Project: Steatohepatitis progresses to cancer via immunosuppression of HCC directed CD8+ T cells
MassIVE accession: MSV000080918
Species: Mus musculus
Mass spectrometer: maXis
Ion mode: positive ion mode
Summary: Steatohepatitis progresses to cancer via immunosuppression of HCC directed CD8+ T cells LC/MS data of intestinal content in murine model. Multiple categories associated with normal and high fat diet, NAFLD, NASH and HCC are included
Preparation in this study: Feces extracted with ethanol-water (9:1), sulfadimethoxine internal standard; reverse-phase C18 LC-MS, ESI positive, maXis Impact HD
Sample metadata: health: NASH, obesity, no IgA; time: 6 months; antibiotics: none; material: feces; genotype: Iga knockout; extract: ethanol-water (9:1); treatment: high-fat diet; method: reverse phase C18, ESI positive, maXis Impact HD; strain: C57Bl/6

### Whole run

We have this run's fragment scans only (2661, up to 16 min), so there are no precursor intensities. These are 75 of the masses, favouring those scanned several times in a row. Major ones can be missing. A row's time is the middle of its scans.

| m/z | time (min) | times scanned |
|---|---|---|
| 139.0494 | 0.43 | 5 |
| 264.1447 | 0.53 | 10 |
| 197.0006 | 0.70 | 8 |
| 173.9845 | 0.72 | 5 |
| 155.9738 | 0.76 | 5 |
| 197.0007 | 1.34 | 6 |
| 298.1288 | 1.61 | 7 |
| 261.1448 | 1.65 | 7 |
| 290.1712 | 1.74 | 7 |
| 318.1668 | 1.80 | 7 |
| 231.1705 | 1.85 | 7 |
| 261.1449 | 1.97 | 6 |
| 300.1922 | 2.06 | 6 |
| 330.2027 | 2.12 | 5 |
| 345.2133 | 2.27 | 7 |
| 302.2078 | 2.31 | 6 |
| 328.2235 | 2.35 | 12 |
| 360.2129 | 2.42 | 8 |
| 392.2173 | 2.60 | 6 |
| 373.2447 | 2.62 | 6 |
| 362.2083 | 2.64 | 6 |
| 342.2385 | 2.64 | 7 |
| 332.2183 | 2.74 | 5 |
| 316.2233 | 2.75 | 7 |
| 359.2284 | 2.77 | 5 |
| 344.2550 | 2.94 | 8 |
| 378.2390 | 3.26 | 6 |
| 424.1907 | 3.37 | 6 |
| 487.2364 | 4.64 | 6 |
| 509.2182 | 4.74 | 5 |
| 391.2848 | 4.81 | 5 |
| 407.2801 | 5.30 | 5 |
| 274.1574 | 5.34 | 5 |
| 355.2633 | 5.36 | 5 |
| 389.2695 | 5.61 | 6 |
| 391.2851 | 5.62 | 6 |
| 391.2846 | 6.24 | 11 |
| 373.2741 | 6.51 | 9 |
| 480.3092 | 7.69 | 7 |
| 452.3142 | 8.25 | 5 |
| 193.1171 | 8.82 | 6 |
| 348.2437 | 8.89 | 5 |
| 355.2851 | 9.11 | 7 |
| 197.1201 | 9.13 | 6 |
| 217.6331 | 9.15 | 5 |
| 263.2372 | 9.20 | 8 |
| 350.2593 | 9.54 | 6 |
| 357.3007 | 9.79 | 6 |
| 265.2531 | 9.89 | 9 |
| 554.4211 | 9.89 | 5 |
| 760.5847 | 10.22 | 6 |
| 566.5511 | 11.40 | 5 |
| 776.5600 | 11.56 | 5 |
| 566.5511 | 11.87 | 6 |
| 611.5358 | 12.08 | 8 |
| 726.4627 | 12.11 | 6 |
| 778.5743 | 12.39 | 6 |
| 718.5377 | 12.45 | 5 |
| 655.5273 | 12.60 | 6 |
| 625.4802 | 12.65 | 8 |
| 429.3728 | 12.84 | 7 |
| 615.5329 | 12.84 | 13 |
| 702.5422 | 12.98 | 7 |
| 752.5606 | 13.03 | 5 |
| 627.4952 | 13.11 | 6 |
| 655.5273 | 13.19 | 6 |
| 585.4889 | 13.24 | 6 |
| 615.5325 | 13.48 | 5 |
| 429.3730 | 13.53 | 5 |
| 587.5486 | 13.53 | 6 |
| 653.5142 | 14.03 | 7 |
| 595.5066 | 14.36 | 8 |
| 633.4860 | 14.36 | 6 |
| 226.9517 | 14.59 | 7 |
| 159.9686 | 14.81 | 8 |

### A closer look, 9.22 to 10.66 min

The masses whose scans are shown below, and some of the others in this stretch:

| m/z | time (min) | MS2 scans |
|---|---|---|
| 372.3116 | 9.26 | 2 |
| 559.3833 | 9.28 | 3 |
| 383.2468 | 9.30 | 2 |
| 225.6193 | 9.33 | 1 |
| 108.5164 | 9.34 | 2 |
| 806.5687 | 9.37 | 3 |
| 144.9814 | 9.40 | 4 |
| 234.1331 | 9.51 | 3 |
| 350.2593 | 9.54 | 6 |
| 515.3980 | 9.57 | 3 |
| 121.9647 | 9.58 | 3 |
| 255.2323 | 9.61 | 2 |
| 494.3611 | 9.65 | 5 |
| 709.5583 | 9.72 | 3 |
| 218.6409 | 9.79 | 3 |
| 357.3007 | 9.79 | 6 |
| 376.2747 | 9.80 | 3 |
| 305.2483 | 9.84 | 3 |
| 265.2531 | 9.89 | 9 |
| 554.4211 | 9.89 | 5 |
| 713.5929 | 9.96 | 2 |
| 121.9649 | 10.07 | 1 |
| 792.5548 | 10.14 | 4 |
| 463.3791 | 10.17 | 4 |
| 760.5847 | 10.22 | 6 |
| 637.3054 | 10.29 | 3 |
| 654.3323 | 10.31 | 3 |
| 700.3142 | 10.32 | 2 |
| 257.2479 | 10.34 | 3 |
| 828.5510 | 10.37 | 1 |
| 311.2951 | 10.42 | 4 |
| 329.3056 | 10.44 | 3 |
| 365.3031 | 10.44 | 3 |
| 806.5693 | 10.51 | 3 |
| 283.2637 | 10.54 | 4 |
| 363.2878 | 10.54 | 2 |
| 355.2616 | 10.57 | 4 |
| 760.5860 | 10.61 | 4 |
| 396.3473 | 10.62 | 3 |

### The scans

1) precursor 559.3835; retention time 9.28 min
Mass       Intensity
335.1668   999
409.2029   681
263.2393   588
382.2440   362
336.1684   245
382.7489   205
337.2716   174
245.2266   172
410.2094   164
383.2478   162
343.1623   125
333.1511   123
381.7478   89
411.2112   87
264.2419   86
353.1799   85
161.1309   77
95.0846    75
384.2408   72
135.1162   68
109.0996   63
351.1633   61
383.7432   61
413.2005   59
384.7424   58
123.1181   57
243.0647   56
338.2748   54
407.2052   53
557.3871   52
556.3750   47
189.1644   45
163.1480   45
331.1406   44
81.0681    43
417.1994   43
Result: By mass alone: 135.1162 C10H15+, 95.0846 C7H11+.

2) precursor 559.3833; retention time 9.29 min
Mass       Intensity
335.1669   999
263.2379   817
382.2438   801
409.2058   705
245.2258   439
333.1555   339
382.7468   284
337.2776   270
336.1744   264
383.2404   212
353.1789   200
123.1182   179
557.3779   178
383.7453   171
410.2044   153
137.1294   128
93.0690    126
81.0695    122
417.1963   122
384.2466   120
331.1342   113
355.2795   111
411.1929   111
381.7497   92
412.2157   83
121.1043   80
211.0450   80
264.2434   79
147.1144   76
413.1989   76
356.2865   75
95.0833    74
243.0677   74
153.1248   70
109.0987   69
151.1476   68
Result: By mass alone: 151.1476 C11H19+, 93.0690 C7H9+, 81.0695 C6H9+.

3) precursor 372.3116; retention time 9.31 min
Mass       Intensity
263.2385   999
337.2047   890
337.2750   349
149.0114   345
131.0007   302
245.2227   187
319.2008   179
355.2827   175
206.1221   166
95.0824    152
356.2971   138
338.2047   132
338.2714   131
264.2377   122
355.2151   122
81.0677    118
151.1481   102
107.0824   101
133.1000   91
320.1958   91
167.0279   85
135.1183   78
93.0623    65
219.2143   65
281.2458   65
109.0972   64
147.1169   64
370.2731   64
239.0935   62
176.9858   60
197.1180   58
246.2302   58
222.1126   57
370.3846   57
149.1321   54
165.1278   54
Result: Ion formula probably C21H42NO4+. This scan alone may not settle the call. Much of the strong signal is not assigned to this ion.

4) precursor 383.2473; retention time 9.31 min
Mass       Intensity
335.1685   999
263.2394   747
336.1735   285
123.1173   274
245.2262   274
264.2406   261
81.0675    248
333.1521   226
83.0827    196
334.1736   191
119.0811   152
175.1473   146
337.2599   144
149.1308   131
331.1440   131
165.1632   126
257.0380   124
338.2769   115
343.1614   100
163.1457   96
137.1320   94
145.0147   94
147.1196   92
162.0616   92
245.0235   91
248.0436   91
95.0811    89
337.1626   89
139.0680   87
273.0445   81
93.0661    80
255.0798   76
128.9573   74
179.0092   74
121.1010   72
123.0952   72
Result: By mass alone: 165.1632 C12H21+, 137.1320 C10H17+, 123.1173 C9H15+, 121.1010 C9H13+, 119.0811 C4H11N2O2+.

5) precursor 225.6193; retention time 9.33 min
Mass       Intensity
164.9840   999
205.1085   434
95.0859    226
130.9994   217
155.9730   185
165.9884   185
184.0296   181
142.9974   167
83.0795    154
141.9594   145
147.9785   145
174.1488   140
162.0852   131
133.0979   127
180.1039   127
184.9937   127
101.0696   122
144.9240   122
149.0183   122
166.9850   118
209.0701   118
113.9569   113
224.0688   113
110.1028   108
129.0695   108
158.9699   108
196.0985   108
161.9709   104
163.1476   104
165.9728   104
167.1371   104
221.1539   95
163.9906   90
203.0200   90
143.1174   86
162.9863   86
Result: Unassigned.

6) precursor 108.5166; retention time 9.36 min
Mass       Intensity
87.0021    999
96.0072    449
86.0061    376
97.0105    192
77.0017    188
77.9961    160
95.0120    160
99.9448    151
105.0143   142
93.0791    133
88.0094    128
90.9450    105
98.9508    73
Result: No annotation.

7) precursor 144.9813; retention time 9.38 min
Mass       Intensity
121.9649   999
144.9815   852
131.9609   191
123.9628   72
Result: Reads as inorganic or metal-containing ion.

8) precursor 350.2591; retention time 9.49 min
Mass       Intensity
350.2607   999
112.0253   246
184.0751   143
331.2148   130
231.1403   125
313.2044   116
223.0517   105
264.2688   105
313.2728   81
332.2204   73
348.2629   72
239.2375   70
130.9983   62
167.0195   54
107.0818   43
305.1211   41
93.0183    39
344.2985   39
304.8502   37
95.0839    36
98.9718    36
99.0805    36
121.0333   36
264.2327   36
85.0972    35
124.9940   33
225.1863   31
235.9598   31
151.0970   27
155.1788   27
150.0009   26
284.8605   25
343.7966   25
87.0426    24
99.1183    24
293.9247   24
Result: By mass alone: 155.1788 C11H23+, 99.0805 C6H11O+.

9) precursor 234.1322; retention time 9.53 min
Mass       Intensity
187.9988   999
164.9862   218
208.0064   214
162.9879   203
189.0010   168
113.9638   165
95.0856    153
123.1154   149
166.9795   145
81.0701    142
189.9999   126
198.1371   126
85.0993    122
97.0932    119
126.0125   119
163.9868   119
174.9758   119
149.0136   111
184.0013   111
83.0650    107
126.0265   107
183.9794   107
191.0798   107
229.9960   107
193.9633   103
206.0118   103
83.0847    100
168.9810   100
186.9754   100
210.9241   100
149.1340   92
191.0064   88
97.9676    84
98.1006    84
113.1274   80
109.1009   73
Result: By mass alone: 109.1009 C8H13+, 95.0856 C7H11+, 83.0847 C6H11+, 81.0701 C6H9+.

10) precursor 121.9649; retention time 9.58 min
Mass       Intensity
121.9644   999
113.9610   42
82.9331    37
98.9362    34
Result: Reads as inorganic or metal-containing ion.

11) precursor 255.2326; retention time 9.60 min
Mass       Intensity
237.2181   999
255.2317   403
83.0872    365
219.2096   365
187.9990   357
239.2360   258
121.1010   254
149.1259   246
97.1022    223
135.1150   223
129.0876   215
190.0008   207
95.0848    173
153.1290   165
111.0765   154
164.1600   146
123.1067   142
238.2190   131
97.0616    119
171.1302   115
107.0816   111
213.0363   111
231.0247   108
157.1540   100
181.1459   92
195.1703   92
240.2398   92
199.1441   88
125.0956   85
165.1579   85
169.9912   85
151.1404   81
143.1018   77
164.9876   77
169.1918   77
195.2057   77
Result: Composition C16H31O2+; not identified further. Much of the strong signal is not assigned to this ion.

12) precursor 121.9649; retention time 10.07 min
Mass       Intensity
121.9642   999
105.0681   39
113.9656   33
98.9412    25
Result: Reads as inorganic or metal-containing ion.

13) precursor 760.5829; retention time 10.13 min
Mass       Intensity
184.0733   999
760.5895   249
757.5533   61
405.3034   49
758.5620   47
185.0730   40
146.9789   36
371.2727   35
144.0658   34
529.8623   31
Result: Ion C42H83NO8P+, likely [M+H]+ of C42H82NO8P; structure open. Likely class: Glycerophospholipids.
Annotated peaks: m/z 760.5895 C42H83NO8P+ precursor | m/z 184.0733 C5H15NO4P+

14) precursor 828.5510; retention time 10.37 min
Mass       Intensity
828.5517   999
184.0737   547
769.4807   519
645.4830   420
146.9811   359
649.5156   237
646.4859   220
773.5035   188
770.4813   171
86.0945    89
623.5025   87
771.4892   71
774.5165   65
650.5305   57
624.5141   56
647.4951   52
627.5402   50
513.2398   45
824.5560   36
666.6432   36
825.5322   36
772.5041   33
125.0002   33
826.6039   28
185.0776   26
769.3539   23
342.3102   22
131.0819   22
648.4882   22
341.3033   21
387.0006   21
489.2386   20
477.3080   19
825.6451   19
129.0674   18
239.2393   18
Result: Ion formula probably C46H80NNaO8P+.
Annotated peaks: m/z 828.5517 C46H80NNaO8P+ precursor | m/z 773.5035 C43H75NaO8P+ loss of C3H5N | m/z 771.4892 C43H73NaO8P+ loss of C3H7N | m/z 146.9811 C2H5NaO4P+

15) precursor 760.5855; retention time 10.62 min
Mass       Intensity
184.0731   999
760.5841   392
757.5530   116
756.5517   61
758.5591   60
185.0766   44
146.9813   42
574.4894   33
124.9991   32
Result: Ion C42H83NO8P+, likely [M+H]+ of C42H82NO8P; structure open. Likely class: Glycerophospholipids. This scan alone may not settle the call.
Annotated peaks: m/z 760.5841 C42H83NO8P+ precursor | m/z 184.0731 C5H15NO4P+

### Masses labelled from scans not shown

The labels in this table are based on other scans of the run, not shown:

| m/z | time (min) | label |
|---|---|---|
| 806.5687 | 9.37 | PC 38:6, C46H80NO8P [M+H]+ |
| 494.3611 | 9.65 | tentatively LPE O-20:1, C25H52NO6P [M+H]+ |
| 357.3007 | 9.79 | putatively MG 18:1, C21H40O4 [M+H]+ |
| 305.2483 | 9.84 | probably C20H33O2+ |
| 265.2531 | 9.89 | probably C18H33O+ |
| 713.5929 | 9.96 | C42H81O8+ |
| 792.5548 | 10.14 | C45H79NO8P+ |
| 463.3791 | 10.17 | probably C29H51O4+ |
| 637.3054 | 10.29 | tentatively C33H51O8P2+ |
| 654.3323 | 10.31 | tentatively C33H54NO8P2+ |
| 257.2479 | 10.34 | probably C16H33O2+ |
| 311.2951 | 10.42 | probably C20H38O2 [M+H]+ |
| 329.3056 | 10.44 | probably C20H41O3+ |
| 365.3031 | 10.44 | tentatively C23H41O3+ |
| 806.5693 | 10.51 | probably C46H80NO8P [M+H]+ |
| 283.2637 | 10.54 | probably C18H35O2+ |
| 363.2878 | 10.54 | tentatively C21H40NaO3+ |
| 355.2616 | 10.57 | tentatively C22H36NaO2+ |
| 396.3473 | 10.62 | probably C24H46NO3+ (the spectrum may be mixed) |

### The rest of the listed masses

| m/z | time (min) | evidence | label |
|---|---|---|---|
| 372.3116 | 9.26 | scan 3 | tentatively C21H42NO4+ (the spectrum may be mixed) |
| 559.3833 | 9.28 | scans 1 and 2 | unassigned |
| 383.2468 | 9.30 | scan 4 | unassigned |
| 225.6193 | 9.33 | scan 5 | unassigned |
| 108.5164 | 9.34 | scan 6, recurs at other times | unassigned (perhaps background, or a peak's tail) |
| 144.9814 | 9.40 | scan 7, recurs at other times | probably an inorganic or metal-containing ion (perhaps background, or a peak's tail) |
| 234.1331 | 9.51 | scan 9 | unassigned |
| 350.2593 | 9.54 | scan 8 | unassigned |
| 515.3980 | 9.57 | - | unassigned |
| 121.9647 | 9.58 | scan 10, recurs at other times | probably an inorganic or metal-containing ion (perhaps background, or a peak's tail) |
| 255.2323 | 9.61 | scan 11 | probably C16H31O2+ (the spectrum may be mixed) |
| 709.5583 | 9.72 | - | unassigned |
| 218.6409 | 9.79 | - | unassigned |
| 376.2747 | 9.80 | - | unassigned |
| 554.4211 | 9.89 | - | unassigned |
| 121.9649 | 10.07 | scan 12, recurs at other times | probably an inorganic or metal-containing ion (perhaps background, or a peak's tail) |
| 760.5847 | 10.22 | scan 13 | probably C42H82NO8P [M+H]+ |
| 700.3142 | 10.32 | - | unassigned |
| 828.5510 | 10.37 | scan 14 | tentatively C46H80NNaO8P+ |
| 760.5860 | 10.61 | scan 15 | probably C42H82NO8P [M+H]+ |